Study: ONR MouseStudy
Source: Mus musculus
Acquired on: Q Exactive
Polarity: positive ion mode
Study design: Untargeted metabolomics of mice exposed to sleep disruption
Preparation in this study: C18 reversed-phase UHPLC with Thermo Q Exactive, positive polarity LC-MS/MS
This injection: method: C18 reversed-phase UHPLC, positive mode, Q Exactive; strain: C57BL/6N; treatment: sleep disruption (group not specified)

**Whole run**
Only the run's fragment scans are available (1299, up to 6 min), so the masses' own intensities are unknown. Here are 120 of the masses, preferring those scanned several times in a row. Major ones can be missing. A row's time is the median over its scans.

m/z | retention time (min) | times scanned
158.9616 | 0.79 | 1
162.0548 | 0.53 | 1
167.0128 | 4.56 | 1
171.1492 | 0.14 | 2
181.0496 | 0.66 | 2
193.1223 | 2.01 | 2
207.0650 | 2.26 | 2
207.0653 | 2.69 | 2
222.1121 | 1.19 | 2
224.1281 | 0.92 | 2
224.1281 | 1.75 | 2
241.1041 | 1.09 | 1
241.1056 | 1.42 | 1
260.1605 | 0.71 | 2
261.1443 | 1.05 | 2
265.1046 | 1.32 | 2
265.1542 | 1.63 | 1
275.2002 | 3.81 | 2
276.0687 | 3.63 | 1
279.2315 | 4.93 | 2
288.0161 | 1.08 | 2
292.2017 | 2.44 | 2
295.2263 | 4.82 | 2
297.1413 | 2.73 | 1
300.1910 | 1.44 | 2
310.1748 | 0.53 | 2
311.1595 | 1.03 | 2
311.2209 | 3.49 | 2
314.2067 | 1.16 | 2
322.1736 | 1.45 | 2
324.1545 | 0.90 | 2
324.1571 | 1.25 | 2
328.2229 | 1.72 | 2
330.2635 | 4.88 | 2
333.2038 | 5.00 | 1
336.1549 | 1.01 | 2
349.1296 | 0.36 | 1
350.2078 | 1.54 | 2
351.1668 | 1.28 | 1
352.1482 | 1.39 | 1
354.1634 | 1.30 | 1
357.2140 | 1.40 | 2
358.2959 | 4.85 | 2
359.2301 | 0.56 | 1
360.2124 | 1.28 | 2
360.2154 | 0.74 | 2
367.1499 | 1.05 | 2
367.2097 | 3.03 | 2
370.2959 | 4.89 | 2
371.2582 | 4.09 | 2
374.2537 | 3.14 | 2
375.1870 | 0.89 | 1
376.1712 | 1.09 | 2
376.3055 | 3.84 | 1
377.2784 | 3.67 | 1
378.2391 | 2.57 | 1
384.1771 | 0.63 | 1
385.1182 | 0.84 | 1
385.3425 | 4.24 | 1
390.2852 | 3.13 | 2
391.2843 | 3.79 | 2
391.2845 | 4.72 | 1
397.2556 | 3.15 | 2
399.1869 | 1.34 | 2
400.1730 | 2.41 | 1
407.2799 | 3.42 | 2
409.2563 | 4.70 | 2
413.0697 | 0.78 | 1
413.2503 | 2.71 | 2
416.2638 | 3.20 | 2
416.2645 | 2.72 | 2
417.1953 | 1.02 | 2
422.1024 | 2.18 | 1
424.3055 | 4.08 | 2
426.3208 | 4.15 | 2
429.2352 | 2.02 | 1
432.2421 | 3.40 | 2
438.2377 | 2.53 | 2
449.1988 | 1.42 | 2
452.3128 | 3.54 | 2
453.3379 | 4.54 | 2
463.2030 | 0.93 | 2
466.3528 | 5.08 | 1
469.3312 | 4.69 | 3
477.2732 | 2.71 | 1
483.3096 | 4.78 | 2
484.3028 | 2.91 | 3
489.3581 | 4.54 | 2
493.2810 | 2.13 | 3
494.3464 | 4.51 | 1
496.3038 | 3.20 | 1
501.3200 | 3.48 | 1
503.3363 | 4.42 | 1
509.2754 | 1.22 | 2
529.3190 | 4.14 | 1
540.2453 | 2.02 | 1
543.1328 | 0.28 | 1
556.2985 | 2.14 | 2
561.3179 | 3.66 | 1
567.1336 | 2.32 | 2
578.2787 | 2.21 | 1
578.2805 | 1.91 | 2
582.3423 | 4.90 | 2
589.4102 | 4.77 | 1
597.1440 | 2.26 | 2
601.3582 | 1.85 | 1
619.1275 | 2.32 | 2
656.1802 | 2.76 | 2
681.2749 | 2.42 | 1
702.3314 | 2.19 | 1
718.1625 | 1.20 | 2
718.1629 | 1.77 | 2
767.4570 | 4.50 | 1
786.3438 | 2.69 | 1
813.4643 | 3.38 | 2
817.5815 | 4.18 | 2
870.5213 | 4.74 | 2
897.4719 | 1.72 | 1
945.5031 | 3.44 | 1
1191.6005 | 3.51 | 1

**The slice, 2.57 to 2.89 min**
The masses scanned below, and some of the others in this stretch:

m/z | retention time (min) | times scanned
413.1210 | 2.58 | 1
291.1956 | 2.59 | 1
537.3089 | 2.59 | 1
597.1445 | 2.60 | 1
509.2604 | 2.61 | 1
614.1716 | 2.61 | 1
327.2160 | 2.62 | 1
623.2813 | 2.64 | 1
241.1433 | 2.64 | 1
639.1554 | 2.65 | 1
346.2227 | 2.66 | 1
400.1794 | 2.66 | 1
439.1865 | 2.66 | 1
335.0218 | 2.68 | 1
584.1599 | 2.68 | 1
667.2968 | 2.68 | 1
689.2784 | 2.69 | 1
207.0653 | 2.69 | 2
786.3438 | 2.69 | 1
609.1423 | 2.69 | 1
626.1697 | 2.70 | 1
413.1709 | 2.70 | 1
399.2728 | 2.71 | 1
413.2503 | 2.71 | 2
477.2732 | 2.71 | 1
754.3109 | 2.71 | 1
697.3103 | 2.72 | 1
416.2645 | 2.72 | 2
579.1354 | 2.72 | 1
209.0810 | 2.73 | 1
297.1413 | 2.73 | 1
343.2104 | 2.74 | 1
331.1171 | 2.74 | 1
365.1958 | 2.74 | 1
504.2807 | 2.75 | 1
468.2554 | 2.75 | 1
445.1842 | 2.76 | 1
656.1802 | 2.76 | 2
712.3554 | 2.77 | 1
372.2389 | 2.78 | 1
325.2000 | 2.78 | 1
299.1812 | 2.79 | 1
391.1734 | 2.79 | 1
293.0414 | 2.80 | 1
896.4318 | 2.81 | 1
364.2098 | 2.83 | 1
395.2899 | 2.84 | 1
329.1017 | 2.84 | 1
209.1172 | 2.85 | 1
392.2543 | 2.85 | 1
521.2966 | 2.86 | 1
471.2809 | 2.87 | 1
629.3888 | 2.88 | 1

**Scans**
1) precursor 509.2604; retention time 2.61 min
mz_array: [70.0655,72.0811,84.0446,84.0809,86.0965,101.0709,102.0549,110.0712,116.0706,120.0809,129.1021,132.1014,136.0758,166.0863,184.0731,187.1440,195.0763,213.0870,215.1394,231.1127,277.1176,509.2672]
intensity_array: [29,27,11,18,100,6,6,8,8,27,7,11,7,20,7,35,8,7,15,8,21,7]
Ion formula C24H37N4O8+; adduct and structure open.
Assigned peaks: 277.1176 = C14H17N2O4+; 231.1127 = C13H15N2O2+; 215.1394 = C10H19N2O3+; 213.0870 = C9H13N2O4+; 195.0763 = C9H11N2O3+; 187.1440 = C9H19N2O2+; 166.0863 = C9H12NO2+; 136.0758 = C8H10NO+; 132.1014 = C6H14NO2+; 129.1021 = C6H13N2O+; 120.0809 = C8H10N+; 116.0706 = C5H10NO2+; 110.0712 = C5H8N3+; 102.0549 = C4H8NO2+; 101.0709 = C4H9N2O+; 86.0965 = C5H12N+; 84.0809 = C5H10N+; 84.0446 = C4H6NO+; 72.0811 = C4H10N+; 70.0655 = C4H8N+

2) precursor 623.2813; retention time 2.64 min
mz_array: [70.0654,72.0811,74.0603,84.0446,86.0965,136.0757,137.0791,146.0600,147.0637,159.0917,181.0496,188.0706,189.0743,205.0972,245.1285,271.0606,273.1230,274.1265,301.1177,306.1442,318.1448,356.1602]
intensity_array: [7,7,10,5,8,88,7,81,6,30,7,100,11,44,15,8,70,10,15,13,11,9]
Ion formula probably C31H39N6O8+.
Assigned peaks: 356.1602 = C19H22N3O4+; 318.1448 = C16H20N3O4+; 306.1442 = C15H20N3O4+; 301.1177 = C16H17N2O4+; 273.1230 = C15H17N2O3+; 245.1285 = C14H17N2O2+; 205.0972 = C11H13N2O2+; 188.0706 = C11H10NO2+; 181.0496 = C9H9O4+; 159.0917 = C10H11N2+; 146.0600 = C9H8NO+; 136.0757 = C8H10NO+; 86.0965 = C5H12N+; 84.0446 = C4H6NO+; 74.0603 = C3H8NO+; 72.0811 = C4H10N+; 70.0654 = C4H8N+

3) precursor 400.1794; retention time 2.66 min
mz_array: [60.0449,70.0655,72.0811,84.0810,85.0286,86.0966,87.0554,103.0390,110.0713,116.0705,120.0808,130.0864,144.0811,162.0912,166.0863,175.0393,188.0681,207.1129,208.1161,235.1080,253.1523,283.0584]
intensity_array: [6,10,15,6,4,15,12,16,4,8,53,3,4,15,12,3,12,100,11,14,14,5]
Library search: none. Formula: undetermined. Fragments with one fitting formula: 120.0808 C8H10N+, 116.0705 C5H10NO2+, 103.0390 C4H7O3+, 87.0554 C3H7N2O+, 86.0966 C5H12N+, 84.0810 C5H10N+, 72.0811 C4H10N+, 70.0655 C4H8N+, 60.0449 C2H6NO+.

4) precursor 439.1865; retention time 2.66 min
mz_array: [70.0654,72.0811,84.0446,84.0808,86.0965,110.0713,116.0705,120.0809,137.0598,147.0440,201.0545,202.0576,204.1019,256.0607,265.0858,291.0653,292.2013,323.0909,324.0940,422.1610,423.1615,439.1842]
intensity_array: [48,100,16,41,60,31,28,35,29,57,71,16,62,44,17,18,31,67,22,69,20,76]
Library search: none. Candidate ion formulas, none certain: C22H29ClN4NaO2+ 0.17. Precursor loses NH3 to 422.1610. Fragments with one fitting formula: 120.0809 C8H10N+, 116.0705 C5H10NO2+, 86.0965 C5H12N+, 84.0808 C5H10N+, 84.0446 C4H6NO+, 72.0811 C4H10N+, 70.0654 C4H8N+.

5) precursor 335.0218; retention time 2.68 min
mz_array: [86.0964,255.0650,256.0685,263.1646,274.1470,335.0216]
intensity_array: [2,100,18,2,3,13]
Likely formula C15H10O7S ([M+H]+, ion C15H11O7S+). This scan alone may not settle the call.
Assigned peaks: 335.0216 = C15H11O7S+ (precursor); 255.0650 = C15H11O4+ (SO3 lost)
Candidates for C15H10O7S [M+H]+, with the chance of each: 0.17 Daidzein 4'-sulfate, O=c1c(-c2ccc(OS(=O)(=O)O)cc2)coc2cc(O)ccc12; 0.06 [3-(4-hydroxyphenyl)-4-oxochromen-7-yl] hydrogen sulfate, O=c1c(-c2ccc(O)cc2)coc2cc(OS(=O)(=O)O)ccc12; 0.77 other

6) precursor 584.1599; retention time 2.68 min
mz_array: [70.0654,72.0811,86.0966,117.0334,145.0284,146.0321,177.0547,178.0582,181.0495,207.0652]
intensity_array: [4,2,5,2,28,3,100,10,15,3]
Ion formula probably C25H30NO15+.
Assigned peaks: 181.0495 = C9H9O4+; 177.0547 = C10H9O3+; 145.0284 = C9H5O2+
Candidates for C25H26O15 [M+NH4]+, with the chance of each: 0.09 COc1cc(C=CC(=O)OC(C(=O)O)C(O)C(O)C(OC(=O)c2cc(OC)c(O)c(OC)c2)C(=O)O)ccc1O (in silico); 0.04 COc1cc(C=CC(=O)OC(C(O)C(=O)O)C(O)C(OC(=O)c2cc(OC)c(O)c(OC)c2)C(=O)O)ccc1O (in silico); 0.87 other

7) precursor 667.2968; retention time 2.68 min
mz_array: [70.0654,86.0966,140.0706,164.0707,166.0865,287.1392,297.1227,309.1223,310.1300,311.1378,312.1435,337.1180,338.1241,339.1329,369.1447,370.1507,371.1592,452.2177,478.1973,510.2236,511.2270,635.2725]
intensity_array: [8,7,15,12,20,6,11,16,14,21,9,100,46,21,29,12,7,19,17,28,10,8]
Likely formula C34H42N4O10 ([M+H]+, ion C34H43N4O10+).
Assigned peaks: 635.2725 = C33H39N4O9+ (CH4O lost); 510.2236 = C27H32N3O7+ (C7H11NO3 lost); 478.1973 = C26H28N3O6+ (C8H15NO4 lost); 452.2177 = C25H30N3O5+; 371.1592 = C20H23N2O5+; 369.1447 = C20H21N2O5+; 339.1329 = C19H19N2O4+; 337.1180 = C19H17N2O4+; 311.1378 = C18H19N2O3+; 310.1300 = C15H20NO6+; 309.1223 = C18H17N2O3+; 297.1227 = C17H17N2O3+; 287.1392 = C16H19N2O3+; 166.0865 = C9H12NO2+; 164.0707 = C9H10NO2+; 140.0706 = C7H10NO2+; 86.0966 = C5H12N+; 70.0654 = C4H8N+

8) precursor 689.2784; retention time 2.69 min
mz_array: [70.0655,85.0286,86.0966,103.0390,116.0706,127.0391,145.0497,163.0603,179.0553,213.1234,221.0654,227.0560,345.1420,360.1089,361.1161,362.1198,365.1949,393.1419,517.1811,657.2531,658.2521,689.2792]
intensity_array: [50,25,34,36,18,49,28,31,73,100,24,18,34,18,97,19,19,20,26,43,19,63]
Comes out with scan 7, and the two masses fit one molecule, C34H42N4O10, as [M+H]+ there and [M+Na]+ here. The ion is then C34H42N4NaO10+.
Assigned peaks: 689.2792 = C34H42N4NaO10+ (precursor); 657.2531 = C33H38N4NaO9+ (CH4O lost); 213.1234 = C10H17N2O3+; 179.0553 = C6H11O6+; 163.0603 = C6H11O5+; 145.0497 = C6H9O4+; 127.0391 = C6H7O3+; 116.0706 = C5H10NO2+; 103.0390 = C4H7O3+; 86.0966 = C5H12N+; 85.0286 = C4H5O2+; 70.0655 = C4H8N+

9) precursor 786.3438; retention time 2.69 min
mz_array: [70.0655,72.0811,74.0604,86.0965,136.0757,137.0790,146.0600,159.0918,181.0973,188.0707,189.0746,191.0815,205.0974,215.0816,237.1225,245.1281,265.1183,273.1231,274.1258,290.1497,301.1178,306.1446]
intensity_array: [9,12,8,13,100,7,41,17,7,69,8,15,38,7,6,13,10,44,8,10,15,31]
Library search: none. Formula: undetermined. Fragments with one fitting formula: 159.0918 C10H11N2+, 86.0965 C5H12N+, 74.0604 C3H8NO+, 72.0811 C4H10N+, 70.0655 C4H8N+.

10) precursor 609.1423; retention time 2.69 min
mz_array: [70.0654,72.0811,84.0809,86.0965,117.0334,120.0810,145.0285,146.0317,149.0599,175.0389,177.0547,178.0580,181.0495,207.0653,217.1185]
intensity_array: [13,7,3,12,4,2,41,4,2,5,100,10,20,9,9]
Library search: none. Formula: undetermined. Fragments with one fitting formula: 86.0965 C5H12N+, 72.0811 C4H10N+, 70.0654 C4H8N+.

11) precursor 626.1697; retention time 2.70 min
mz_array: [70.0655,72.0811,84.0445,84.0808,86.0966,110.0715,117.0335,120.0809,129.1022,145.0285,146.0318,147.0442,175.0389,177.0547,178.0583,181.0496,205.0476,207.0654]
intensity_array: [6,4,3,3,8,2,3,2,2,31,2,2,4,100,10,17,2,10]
Likely formula C27H28O16 ([M+NH4]+, ion C27H32NO16+).
Assigned peaks: 207.0654 = C11H11O4+; 181.0496 = C9H9O4+; 177.0547 = C10H9O3+; 145.0285 = C9H5O2+

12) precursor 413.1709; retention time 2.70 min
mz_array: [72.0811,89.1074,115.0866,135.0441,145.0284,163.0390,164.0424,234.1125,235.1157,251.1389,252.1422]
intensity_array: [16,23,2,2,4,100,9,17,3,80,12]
Tentatively Dicaffeoylputrescine, O=C(C=Cc1ccc(O)c(O)c1)NCCCCNC(=O)C=Cc1ccc(O)c(O)c1 (C22H24N2O6, [M+H]+).
Assigned peaks: 251.1389 = C13H19N2O3+ (C9H6O3 lost); 234.1125 = C13H16NO3+ (C9H9NO3 lost); 163.0390 = C9H7O3+; 145.0284 = C9H5O2+; 89.1074 = C4H13N2+; 72.0811 = C4H10N+
Candidates for C22H24N2O6 [M+H]+, with the chance of each: 0.65 Dicaffeoylputrescine, O=C(C=Cc1ccc(O)c(O)c1)NCCCCNC(=O)C=Cc1ccc(O)c(O)c1; 0.35 other

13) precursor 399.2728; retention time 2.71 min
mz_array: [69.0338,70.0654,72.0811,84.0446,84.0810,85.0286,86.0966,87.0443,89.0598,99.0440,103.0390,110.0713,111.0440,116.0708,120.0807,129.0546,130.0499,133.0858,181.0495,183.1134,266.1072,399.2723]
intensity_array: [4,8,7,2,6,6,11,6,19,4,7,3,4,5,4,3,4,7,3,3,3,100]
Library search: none. Formula: undetermined. Fragments with one fitting formula: 130.0499 C5H8NO3+, 120.0807 C8H10N+, 116.0708 C5H10NO2+, 103.0390 C4H7O3+, 89.0598 C4H9O2+, 87.0443 C4H7O2+, 86.0966 C5H12N+, 85.0286 C4H5O2+, 84.0810 C5H10N+, 84.0446 C4H6NO+, 72.0811 C4H10N+, 70.0654 C4H8N+, 69.0338 C4H5O+.

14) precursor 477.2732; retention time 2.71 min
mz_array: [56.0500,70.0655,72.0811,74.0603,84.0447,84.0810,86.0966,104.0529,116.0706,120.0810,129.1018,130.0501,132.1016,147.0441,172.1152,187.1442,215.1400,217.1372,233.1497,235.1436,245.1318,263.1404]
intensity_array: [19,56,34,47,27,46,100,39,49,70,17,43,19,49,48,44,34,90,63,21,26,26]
[M+H]+ of C21H40N4O6S; a weak lead is CCC(C)C(NC(=O)C(N)CCSC)C(=O)NC(C(=O)NC(CC(C)C)C(=O)O)C(C)O or something close to it.
Assigned peaks: 235.1436 = C13H19N2O2+; 233.1497 = C10H21N2O4+; 217.1372 = C10H21N2OS+; 215.1400 = C10H19N2O3+; 187.1442 = C9H19N2O2+; 172.1152 = C9H18NS+; 147.0441 = C9H7O2+; 132.1016 = C6H14NO2+; 130.0501 = C5H8NO3+; 129.1018 = C6H13N2O+; 120.0810 = C8H10N+; 116.0706 = C5H10NO2+; 104.0529 = C4H10NS+; 86.0966 = C5H12N+; 84.0810 = C5H10N+; 84.0447 = C4H6NO+; 74.0603 = C3H8NO+; 72.0811 = C4H10N+; 70.0655 = C4H8N+; 56.0500 = C3H6N+

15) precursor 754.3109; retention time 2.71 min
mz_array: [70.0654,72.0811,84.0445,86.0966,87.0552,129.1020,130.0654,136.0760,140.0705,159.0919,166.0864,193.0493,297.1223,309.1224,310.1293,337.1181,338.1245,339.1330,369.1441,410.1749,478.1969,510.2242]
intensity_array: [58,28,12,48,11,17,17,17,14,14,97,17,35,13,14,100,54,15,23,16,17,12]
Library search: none. Formula: undetermined. Fragments with one fitting formula: 159.0919 C10H11N2+, 136.0760 C8H10NO+, 130.0654 C9H8N+, 87.0552 C3H7N2O+, 86.0966 C5H12N+, 84.0445 C4H6NO+, 72.0811 C4H10N+, 70.0654 C4H8N+.

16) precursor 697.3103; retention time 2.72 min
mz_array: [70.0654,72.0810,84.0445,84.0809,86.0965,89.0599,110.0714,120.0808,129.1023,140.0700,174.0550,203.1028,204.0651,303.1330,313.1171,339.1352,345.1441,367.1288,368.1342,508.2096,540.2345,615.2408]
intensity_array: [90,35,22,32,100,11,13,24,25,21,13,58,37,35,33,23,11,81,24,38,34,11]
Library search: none. Formula: undetermined. Fragments with one fitting formula: 129.1023 C6H13N2O+, 120.0808 C8H10N+, 89.0599 C4H9O2+, 86.0965 C5H12N+, 84.0809 C5H10N+, 84.0445 C4H6NO+, 72.0810 C4H10N+, 70.0654 C4H8N+.

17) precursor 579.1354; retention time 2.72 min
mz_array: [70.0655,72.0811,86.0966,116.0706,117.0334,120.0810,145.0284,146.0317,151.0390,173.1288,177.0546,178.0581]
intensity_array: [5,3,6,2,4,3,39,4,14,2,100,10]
Ion formula probably C26H27O15+.
Assigned peaks: 177.0546 = C10H9O3+; 151.0390 = C8H7O3+; 145.0284 = C9H5O2+

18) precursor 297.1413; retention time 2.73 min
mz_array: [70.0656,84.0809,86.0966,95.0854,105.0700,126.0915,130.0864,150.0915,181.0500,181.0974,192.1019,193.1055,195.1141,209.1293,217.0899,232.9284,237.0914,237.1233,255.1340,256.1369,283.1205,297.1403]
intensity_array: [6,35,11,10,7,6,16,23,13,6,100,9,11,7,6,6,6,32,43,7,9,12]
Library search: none. Formula: undetermined. Fragments with one fitting formula: 130.0864 C6H12NO2+, 126.0915 C7H12NO+, 105.0700 C8H9+, 95.0854 C7H11+, 86.0966 C5H12N+, 84.0809 C5H10N+, 70.0656 C4H8N+.

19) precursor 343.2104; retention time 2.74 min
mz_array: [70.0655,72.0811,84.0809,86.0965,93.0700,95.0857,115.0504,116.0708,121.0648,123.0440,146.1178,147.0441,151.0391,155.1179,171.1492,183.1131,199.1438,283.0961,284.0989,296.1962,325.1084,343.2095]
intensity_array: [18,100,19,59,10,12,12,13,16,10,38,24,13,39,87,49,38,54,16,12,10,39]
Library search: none. Formula: undetermined. Fragments with one fitting formula: 146.1178 C7H16NO2+, 121.0648 C8H9O+, 116.0708 C5H10NO2+, 115.0504 C4H7N2O2+, 95.0857 C7H11+, 93.0700 C7H9+, 86.0965 C5H12N+, 84.0809 C5H10N+, 72.0811 C4H10N+, 70.0655 C4H8N+.

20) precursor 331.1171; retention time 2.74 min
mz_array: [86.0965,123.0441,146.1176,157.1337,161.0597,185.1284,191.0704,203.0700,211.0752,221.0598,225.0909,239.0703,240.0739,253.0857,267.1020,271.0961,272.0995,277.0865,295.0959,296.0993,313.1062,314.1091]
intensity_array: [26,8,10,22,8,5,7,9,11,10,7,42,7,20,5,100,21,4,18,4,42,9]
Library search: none. Formula: undetermined. Precursor loses H2O to 313.1062, 2 H2O to 295.0959, C2H4O2 to 271.0961. Fragments with one fitting formula: 157.1337 C8H17N2O+, 146.1176 C7H16NO2+, 123.0441 C7H7O2+, 86.0965 C5H12N+.

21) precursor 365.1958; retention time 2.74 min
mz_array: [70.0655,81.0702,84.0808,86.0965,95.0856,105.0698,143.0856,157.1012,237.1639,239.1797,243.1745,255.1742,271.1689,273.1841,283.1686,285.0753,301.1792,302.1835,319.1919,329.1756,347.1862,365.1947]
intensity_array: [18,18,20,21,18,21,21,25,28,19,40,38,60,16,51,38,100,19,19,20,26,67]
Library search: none. Formula: undetermined. Precursor loses H2O to 347.1862, 2 H2O to 329.1756, CH2O2 to 319.1919, CH2O2 + H2O to 301.1792. Fragments with one fitting formula: 157.1012 C12H13+, 143.0856 C11H11+, 105.0698 C8H9+, 95.0856 C7H11+, 86.0965 C5H12N+, 84.0808 C5H10N+, 81.0702 C6H9+, 70.0655 C4H8N+.

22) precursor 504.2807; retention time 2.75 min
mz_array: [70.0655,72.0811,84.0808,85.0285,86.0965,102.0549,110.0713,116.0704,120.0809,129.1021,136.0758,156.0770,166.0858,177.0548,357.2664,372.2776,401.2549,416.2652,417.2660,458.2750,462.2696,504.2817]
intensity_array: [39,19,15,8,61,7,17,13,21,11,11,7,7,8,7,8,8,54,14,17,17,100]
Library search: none. Formula: undetermined. Precursor loses C2H2O to 462.2696, CH2O2 to 458.2750. Fragments with one fitting formula: 136.0758 C8H10NO+, 120.0809 C8H10N+, 116.0704 C5H10NO2+, 102.0549 C4H8NO2+, 86.0965 C5H12N+, 85.0285 C4H5O2+, 84.0808 C5H10N+, 72.0811 C4H10N+, 70.0655 C4H8N+.

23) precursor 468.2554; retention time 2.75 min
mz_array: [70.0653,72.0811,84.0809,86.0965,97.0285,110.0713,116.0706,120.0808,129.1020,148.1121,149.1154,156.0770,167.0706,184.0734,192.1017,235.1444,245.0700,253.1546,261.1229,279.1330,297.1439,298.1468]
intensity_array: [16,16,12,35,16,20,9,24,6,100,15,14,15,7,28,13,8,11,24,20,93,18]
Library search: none. Formula: undetermined. Fragments with one fitting formula: 148.1121 C10H14N+, 120.0808 C8H10N+, 116.0706 C5H10NO2+, 97.0285 C5H5O2+, 86.0965 C5H12N+, 84.0809 C5H10N+, 72.0811 C4H10N+, 70.0653 C4H8N+.

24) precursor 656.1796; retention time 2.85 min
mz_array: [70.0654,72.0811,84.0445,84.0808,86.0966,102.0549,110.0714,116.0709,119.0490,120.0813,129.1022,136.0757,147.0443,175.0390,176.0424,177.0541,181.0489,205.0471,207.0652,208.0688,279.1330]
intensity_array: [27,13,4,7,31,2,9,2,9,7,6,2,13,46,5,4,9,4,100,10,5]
Ion formula C28H34NO17+; adduct and structure open.
Assigned peaks: 207.0652 = C11H11O4+; 181.0489 = C9H9O4+; 177.0541 = C10H9O3+; 175.0390 = C10H7O3+; 147.0443 = C9H7O2+; 119.0490 = C8H7O+

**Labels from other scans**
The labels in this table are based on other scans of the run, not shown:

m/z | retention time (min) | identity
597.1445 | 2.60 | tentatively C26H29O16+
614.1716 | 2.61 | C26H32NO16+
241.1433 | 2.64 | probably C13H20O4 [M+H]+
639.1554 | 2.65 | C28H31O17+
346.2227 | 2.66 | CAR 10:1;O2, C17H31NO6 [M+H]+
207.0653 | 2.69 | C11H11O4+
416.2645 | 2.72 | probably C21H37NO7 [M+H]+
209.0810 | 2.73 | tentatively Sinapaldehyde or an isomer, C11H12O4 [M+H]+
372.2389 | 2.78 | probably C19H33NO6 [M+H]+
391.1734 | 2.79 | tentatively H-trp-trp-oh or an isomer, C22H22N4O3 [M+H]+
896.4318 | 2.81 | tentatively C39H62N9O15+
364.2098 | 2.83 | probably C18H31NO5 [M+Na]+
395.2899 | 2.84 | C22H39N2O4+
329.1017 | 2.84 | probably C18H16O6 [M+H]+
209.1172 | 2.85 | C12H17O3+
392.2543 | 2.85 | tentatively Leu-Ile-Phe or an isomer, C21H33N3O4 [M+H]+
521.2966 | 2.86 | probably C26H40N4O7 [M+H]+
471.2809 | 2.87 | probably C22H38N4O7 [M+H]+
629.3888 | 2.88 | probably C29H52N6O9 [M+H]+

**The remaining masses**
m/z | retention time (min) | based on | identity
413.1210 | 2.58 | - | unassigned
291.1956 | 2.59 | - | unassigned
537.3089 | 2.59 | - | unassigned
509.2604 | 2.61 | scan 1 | C24H37N4O8+
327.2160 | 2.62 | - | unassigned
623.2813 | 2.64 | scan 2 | tentatively C31H39N6O8+
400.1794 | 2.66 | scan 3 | unassigned
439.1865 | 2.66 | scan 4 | unassigned
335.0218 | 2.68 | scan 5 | probably C15H10O7S [M+H]+
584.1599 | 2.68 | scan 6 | tentatively C25H30NO15+
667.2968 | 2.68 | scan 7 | probably C34H42N4O10 [M+H]+
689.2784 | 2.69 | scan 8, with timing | probably [M+Na]+ of the molecule that gives 667.2968 (C34H42N4O10)
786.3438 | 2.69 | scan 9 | unassigned
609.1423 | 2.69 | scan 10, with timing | probably [M+H]+ of the molecule that gives 626.1697 (C27H28O16)
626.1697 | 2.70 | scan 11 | probably C27H28O16 [M+NH4]+
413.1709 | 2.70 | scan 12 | tentatively Dicaffeoylputrescine, C22H24N2O6 [M+H]+
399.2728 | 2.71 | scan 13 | unassigned
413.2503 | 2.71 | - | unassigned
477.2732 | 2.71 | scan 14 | tentatively CCC(C)C(NC(=O)C(N)CCSC)C(=O)NC(C(=O)NC(CC(C)C)C(=O)O)C(C)O or an isomer, C21H40N4O6S [M+H]+
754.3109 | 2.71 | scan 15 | unassigned
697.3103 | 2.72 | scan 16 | unassigned
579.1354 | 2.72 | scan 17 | tentatively C26H27O15+
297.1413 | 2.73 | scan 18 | unassigned
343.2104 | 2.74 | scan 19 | unassigned
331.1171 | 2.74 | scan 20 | unassigned
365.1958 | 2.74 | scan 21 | unassigned
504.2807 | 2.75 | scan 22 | unassigned
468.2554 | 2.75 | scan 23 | unassigned
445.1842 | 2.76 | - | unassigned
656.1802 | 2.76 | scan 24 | C28H34NO17+
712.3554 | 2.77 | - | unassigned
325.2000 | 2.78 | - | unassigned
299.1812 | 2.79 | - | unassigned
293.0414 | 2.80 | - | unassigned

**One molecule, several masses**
- At 2.68 min, 2 masses probably come from one molecule, C34H42N4O10: 667.2968 [M+H]+ and 689.2784 [M+Na]+.
- At 2.70 min, 2 masses probably come from one molecule, C27H28O16: 626.1697 [M+NH4]+ and 609.1423 [M+H]+.